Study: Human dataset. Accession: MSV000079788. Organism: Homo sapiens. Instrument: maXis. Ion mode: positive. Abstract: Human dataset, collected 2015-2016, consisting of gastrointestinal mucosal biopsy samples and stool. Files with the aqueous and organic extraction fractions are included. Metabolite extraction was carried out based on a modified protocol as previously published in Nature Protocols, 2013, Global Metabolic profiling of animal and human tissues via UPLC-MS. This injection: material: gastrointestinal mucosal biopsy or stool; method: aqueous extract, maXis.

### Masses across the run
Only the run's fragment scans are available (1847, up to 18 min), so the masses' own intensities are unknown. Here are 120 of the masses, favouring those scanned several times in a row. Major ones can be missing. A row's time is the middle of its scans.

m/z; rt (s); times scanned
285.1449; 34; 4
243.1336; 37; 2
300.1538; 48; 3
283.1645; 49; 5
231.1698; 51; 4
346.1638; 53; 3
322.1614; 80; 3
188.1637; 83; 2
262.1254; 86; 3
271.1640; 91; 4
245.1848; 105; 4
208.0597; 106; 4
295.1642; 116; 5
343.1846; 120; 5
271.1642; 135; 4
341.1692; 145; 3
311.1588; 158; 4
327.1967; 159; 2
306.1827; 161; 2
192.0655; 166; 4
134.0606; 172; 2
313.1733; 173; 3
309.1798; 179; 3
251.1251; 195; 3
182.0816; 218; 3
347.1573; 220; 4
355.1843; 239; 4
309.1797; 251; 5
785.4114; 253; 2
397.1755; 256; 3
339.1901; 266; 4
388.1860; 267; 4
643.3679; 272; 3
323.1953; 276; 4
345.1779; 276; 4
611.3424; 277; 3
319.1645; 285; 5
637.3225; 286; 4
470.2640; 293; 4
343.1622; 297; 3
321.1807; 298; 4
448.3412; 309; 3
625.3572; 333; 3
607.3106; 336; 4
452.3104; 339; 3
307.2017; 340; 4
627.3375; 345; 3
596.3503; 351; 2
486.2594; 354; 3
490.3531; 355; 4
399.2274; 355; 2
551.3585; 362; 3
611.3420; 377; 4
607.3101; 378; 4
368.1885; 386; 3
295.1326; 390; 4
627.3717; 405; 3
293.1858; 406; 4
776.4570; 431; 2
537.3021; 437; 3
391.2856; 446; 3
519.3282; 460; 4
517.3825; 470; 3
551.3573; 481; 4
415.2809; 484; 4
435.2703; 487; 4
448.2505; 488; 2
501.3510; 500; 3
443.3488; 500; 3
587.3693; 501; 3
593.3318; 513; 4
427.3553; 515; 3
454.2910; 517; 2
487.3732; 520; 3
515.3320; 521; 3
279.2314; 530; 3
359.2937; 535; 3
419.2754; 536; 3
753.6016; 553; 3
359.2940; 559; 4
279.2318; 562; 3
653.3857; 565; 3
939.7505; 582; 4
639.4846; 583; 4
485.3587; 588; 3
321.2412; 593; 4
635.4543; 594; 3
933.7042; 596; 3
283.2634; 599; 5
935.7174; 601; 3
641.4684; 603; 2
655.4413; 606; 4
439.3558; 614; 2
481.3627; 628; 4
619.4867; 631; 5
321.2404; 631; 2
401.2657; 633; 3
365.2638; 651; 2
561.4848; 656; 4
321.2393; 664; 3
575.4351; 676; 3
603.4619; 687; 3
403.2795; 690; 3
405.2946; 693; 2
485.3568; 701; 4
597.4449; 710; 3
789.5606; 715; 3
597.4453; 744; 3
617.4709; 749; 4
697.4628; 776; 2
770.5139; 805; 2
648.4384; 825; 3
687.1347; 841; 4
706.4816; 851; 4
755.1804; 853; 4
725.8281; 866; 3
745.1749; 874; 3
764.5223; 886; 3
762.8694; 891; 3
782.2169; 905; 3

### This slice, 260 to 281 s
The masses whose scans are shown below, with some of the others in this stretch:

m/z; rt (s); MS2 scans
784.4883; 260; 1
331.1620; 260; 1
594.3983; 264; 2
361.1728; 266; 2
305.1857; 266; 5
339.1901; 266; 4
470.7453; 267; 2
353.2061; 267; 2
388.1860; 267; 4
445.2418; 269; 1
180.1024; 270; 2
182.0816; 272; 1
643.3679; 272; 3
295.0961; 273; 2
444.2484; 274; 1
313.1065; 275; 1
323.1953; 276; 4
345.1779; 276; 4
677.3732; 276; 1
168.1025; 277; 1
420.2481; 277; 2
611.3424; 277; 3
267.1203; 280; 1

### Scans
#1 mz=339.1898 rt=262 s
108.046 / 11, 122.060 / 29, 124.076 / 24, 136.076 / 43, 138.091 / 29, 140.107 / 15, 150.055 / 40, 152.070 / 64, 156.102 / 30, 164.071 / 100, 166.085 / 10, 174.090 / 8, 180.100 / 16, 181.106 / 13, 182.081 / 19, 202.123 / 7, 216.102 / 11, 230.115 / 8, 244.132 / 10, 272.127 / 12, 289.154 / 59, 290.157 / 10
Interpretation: Best ion formula, uncertain: C17H27N2O5+. Another ion of the same compound would help confirm this.
Peaks: 108.046 C6H6NO+; 122.060 C7H8NO+; 124.076 C7H10NO+; 136.076 C8H10NO+; 138.091 C8H12NO+; 140.107 C8H14NO+; 150.055 C8H8NO2+; 152.070 C8H10NO2+; 156.102 C8H14NO2+; 164.071 C9H10NO2+; 166.085 C9H12NO2+; 182.081 C9H12NO3+; 202.123 C13H16NO+; 244.132 C15H18NO2+; 272.127 C16H18NO3+; 289.154 C16H21N2O3+

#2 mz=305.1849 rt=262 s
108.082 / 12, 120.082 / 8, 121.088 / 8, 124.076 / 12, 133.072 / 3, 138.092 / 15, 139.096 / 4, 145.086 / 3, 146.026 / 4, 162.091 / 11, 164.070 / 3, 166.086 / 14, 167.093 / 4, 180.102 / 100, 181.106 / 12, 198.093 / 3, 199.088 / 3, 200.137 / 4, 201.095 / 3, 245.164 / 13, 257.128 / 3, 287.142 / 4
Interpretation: Ion formula C17H25N2O3+; adduct and structure open.
Peaks: 120.082 C8H10N+; 124.076 C7H10NO+; 138.092 C8H12NO+; 162.091 C10H12NO+; 166.086 C9H12NO2+; 180.102 C10H14NO2+; 245.164 C15H21N2O+

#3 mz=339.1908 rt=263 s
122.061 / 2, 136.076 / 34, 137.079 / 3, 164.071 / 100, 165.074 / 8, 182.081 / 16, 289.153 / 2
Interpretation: Best ion formula, uncertain: C17H27N2O5+. Another ion of the same compound would help confirm this.
Peaks: 136.076 C8H10NO+; 164.071 C9H10NO2+; 182.081 C9H12NO3+

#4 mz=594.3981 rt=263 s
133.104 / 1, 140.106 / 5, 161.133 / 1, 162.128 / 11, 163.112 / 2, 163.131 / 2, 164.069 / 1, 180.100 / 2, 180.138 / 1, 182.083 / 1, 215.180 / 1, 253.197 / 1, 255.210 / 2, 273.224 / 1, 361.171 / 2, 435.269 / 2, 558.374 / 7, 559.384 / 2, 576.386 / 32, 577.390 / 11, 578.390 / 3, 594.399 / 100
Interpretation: Ion C33H56NO8+, likely [M+H]+ of C33H55NO8; structure open. Class: Steroids and steroid derivatives.
Peaks: 140.106 C8H14NO+; 162.128 C11H16N+; 163.112 C11H15O+; 255.210 C19H27+; 576.386 C33H54NO7+; 594.399 C33H56NO8+ precursor

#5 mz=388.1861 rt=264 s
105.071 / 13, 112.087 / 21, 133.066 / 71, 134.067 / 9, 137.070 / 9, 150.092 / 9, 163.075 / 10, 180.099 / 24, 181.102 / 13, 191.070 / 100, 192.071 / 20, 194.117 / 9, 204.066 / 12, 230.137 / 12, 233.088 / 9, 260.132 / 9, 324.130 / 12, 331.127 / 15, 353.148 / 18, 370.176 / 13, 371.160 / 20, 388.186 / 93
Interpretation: Ion C20H26N3O5+, likely [M+H]+ of C20H25N3O5; structure open. A better scan would help confirm this.
Peaks: 112.087 C5H10N3+; 133.066 C9H9O+; 137.070 C7H9N2O+; 150.092 C9H12NO+; 163.075 C10H11O2+; 181.102 C14H13+; 191.070 C11H11O3+; 194.117 C11H16NO2+; 204.066 C11H10NO3+; 331.127 C17H19N2O5+; 353.148 C20H21N2O4+; 370.176 C20H24N3O4+; 371.160 C20H23N2O5+; 388.186 C20H26N3O5+ precursor

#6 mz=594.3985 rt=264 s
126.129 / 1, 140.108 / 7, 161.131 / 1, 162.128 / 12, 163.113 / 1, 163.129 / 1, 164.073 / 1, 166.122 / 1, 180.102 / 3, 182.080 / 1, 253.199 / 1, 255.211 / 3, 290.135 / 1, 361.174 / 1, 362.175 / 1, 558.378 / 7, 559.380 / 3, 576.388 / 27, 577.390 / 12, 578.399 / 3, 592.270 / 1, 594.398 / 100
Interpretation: Ion C33H56NO8+, likely [M+H]+ of C33H55NO8; structure open.
Peaks: 140.108 C8H14NO+; 162.128 C11H16N+; 163.113 C11H15O+; 166.122 C10H16NO+; 180.102 C10H14NO2+; 182.080 C9H12NO3+; 255.211 C19H27+; 558.378 C33H52NO6+; 576.388 C33H54NO7+; 594.398 C33H56NO8+ precursor

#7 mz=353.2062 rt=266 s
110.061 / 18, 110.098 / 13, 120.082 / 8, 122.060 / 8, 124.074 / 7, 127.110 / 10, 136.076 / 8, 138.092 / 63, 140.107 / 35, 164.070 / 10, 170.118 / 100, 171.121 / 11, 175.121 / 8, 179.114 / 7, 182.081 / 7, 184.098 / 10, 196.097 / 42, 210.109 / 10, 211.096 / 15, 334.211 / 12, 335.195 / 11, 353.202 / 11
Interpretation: Best ion formula, uncertain: C18H29N2O5+. A better scan would help confirm this.
Peaks: 110.061 C6H8NO+; 120.082 C8H10N+; 122.060 C7H8NO+; 136.076 C8H10NO+; 138.092 C8H12NO+; 140.107 C8H14NO+; 164.070 C9H10NO2+; 170.118 C9H16NO2+; 182.081 C9H12NO3+; 184.098 C9H14NO3+; 196.097 C10H14NO3+; 211.096 C11H15O4+; 335.195 C18H27N2O4+
Chance of each structure for C18H25NO5 [M+NH4]+: Senecionine, CC=C1CC(C)C(C)(O)C(=O)OCC2=CCN3CCC(OC1=O)C23 (6%); Senecivernine, C=C1C(=O)OC2CCN3CC=C(COC(=O)C(C)(O)C(C)C1C)C23 (3%); retroisosenine, CC1CC2(C)CC(=O)OC3CCN4CC=C(COC(=O)C1(C)O2)C34 (3%); other (88%)

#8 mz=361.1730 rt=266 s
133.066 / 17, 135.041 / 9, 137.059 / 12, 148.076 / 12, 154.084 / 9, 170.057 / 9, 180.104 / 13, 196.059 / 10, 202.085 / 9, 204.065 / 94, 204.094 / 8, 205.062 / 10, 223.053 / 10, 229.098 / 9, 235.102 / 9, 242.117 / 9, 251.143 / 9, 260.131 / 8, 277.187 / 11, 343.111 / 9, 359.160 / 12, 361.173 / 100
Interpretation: Not annotated.

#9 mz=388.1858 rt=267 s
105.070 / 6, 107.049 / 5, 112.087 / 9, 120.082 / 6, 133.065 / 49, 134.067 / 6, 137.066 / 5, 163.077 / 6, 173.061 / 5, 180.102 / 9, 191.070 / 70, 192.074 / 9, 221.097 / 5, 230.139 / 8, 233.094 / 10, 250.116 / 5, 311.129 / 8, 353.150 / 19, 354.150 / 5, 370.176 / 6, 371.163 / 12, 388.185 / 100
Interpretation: Ion C20H26N3O5+, likely [M+H]+ of C20H25N3O5; structure open.
Peaks: 105.070 C8H9+; 107.049 C7H7O+; 112.087 C5H10N3+; 133.065 C9H9O+; 163.077 C10H11O2+; 180.102 C10H14NO2+; 191.070 C11H11O3+; 221.097 C16H13O+; 230.139 C11H20NO4+; 233.094 C12H13N2O3+; 311.129 C19H19O4+; 353.150 C20H21N2O4+; 370.176 C20H24N3O4+; 371.163 C20H23N2O5+; 388.185 C20H26N3O5+ precursor

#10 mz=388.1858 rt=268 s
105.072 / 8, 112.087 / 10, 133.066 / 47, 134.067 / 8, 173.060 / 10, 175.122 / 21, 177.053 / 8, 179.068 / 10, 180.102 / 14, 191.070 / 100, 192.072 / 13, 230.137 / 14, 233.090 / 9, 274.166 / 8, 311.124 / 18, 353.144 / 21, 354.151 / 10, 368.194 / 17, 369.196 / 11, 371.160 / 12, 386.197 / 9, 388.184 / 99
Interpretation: Ion C20H26N3O5+, likely [M+H]+ of C20H25N3O5; structure open.
Peaks: 112.087 C5H10N3+; 133.066 C9H9O+; 173.060 C11H9O2+; 175.122 C11H15N2+; 179.068 C8H9N3O2+•; 180.102 C10H14NO2+; 191.070 C11H11O3+; 371.160 C20H23N2O5+; 388.184 C20H26N3O5+ precursor

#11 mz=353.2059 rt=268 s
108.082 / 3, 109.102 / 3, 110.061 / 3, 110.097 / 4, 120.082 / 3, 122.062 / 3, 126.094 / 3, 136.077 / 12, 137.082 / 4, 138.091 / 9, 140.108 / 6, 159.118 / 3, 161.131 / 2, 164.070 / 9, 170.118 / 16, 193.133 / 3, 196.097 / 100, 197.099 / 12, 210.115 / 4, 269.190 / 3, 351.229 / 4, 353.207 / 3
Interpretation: Best ion formula, uncertain: C18H29N2O5+.
Peaks: 136.077 C8H10NO+; 138.091 C8H12NO+; 140.108 C8H14NO+; 164.070 C9H10NO2+; 170.118 C9H16NO2+; 196.097 C10H14NO3+; 353.207 C18H29N2O5+ precursor

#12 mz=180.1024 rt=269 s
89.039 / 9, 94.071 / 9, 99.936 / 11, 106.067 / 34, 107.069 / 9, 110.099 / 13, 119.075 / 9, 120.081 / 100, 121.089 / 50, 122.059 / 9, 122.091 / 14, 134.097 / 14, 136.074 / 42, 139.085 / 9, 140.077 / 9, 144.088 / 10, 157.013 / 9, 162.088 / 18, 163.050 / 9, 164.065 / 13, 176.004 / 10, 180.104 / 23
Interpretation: Ion C10H14NO2+, likely [M+H]+ of C10H13NO2; structure open.
Peaks: 89.039 C7H5+; 120.081 C8H10N+; 121.089 C8H11N+•; 122.059 C7H8NO+; 134.097 C9H12N+; 180.104 C10H14NO2+ precursor

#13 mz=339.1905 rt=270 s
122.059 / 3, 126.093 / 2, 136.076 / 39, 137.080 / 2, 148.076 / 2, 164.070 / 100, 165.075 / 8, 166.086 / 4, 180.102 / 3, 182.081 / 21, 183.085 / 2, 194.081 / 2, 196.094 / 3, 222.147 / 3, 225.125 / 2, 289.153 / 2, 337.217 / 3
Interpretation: Best ion formula, uncertain: C17H27N2O5+. Another ion of the same compound would help confirm this.
Peaks: 136.076 C8H10NO+; 164.070 C9H10NO2+; 166.086 C9H12NO2+; 182.081 C9H12NO3+

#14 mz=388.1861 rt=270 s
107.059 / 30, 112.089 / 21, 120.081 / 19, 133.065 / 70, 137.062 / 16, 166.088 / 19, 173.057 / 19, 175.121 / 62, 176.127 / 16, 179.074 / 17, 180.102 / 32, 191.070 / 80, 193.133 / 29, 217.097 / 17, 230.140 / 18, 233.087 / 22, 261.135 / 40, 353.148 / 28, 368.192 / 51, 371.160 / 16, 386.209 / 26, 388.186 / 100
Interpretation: Best ion formula, uncertain: C20H26N3O5+. A better scan would help confirm this.
Peaks: 107.059 C6H7N2+; 120.081 C8H10N+; 133.065 C9H9O+; 166.088 C9H12NO2+; 173.057 C6H9N2O4+; 179.074 C13H9N+•; 180.102 C10H14NO2+; 191.070 C11H11O3+; 193.133 C11H17N2O+; 217.097 C12H13N2O2+; 230.140 C11H20NO4+; 261.135 C15H19NO3+•; 353.148 C20H21N2O4+; 371.160 C20H23N2O5+; 388.186 C20H26N3O5+ precursor

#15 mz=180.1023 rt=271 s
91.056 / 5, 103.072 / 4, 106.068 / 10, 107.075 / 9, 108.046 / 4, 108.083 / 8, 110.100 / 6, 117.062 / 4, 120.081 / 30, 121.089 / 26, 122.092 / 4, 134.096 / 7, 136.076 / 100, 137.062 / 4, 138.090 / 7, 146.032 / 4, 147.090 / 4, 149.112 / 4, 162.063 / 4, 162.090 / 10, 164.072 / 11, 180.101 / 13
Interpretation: Ion C10H14NO2+, likely [M+H]+ of C10H13NO2; structure open.
Peaks: 120.081 C8H10N+; 121.089 C8H11N+•; 134.096 C9H12N+; 136.076 C8H10NO+; 164.072 C9H10NO2+; 180.101 C10H14NO2+ precursor

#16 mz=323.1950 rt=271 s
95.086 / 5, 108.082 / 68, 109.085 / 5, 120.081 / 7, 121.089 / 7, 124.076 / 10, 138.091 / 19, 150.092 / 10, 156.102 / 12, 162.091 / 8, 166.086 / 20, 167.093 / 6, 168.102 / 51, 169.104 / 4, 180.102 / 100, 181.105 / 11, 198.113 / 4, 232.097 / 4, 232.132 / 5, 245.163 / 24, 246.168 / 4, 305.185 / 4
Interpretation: Best ion formula, uncertain: C17H27N2O4+.
Peaks: 95.086 C7H11+; 108.082 C7H10N+; 120.081 C8H10N+; 124.076 C7H10NO+; 138.091 C8H12NO+; 150.092 C9H12NO+; 156.102 C8H14NO2+; 162.091 C10H12NO+; 166.086 C9H12NO2+; 168.102 C9H14NO2+; 180.102 C10H14NO2+; 232.132 C14H18NO2+; 305.185 C17H25N2O3+

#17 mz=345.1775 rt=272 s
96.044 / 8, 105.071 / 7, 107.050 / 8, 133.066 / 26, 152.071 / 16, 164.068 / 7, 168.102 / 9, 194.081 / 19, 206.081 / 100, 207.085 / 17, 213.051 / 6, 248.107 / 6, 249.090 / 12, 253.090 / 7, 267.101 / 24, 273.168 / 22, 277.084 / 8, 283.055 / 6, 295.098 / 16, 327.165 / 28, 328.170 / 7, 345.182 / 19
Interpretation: Ranked ion formulas (unconfirmed): C19H25N2O4+, score 0.17. Small ions: 152.071 C8H10NO2+, 107.050 C7H7O+, 105.071 C8H9+.

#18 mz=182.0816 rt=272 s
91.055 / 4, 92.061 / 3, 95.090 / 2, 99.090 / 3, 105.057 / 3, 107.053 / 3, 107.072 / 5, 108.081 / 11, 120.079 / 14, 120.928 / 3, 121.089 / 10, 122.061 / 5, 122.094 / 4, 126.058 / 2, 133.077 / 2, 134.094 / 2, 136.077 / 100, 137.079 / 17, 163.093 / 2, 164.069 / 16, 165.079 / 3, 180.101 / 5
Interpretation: Ion C9H12NO3+, likely [M+H]+ of C9H11NO3; structure open.
Peaks: 108.081 C7H10N+; 136.077 C8H10NO+

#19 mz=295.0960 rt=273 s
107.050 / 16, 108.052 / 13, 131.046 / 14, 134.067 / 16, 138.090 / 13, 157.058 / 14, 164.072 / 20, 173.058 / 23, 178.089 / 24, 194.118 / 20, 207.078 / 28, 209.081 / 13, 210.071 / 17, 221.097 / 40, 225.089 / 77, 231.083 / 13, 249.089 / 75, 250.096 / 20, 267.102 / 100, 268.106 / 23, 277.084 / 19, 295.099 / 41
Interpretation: Ion C18H15O4+, likely [M+H]+ of C18H14O4; structure open.

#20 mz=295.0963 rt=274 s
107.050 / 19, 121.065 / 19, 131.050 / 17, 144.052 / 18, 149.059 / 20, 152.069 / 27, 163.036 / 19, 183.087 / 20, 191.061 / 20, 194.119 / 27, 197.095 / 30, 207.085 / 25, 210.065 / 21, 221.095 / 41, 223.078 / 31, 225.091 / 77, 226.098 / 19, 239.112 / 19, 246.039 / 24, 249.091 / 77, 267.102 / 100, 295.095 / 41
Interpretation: Ion C18H15O4+, likely [M+H]+ of C18H14O4; structure open.

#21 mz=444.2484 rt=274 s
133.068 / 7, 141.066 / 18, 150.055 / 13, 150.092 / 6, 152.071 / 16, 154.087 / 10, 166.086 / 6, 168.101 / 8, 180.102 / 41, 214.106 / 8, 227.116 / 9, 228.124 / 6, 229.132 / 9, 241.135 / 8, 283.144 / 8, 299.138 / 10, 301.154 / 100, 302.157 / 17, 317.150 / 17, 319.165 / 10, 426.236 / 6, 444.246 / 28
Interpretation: Ion C24H34N3O5+, likely [M+H]+ of C24H33N3O5; structure open.
Peaks: 141.066 C6H9N2O2+; 150.055 C8H8NO2+; 150.092 C9H12NO+; 152.071 C8H10NO2+; 154.087 C8H12NO2+; 166.086 C9H12NO2+; 168.101 C9H14NO2+; 180.102 C10H14NO2+; 214.106 C10H16NO4+; 227.116 C14H15N2O+; 228.124 C11H18NO4+; 241.135 C15H17N2O+; 283.144 C17H19N2O2+; 299.138 C17H19N2O3+; 301.154 C17H21N2O3+; 317.150 C17H21N2O4+; 319.165 C17H23N2O4+; 426.236 C24H32N3O4+; 444.246 C24H34N3O5+ precursor

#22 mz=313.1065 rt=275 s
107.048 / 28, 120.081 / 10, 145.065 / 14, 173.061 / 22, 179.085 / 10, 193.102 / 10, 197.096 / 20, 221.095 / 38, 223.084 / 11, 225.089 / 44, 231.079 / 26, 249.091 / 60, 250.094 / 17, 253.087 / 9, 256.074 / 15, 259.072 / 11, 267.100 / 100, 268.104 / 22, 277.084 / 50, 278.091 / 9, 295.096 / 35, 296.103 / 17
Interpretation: Losses from the precursor: H2O to 295.096, CH2O2 + H2O to 249.091. Small ions: 120.081 C8H10N+.

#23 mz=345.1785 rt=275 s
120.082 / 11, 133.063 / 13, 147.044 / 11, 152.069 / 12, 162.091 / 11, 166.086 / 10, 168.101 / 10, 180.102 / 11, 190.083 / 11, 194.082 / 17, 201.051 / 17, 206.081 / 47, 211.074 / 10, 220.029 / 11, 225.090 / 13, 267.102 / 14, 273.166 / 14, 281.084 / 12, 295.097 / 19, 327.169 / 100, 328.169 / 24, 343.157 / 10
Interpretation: Losses from the precursor: H2O to 327.169. Small ions: 120.082 C8H10N+.

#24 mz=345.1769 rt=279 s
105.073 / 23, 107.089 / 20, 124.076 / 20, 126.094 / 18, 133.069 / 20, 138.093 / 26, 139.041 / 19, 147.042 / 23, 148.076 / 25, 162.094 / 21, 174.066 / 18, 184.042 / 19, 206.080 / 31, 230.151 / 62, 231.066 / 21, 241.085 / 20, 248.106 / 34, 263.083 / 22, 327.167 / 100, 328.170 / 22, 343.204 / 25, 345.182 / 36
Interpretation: Ranked ion formulas (unconfirmed): C17H26N2NaO4+, score 0.08. Losses from the precursor: H2O to 327.167. Small ions: 138.093 C8H12NO+.

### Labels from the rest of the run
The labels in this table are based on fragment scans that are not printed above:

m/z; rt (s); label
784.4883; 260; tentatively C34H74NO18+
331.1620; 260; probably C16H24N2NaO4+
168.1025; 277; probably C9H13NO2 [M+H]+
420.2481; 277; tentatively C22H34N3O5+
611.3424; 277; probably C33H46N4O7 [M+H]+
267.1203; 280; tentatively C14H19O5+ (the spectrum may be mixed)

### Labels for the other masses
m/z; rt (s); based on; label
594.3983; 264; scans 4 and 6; probably C33H55NO8 [M+H]+
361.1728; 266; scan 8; not assigned
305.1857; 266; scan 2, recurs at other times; C17H25N2O3+ (perhaps background, or a peak's tail)
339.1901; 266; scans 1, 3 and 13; tentatively C17H27N2O5+
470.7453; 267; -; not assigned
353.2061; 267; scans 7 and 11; tentatively C18H29N2O5+
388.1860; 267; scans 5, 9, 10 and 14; probably C20H25N3O5 [M+H]+
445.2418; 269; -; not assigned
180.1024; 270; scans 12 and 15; probably C10H13NO2 [M+H]+
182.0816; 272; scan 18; probably C9H11NO3 [M+H]+
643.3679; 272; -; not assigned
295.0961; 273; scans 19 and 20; probably C18H14O4 [M+H]+
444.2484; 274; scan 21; probably C24H33N3O5 [M+H]+
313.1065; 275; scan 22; not assigned
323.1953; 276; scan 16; tentatively C17H27N2O4+
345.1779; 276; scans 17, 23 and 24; not assigned
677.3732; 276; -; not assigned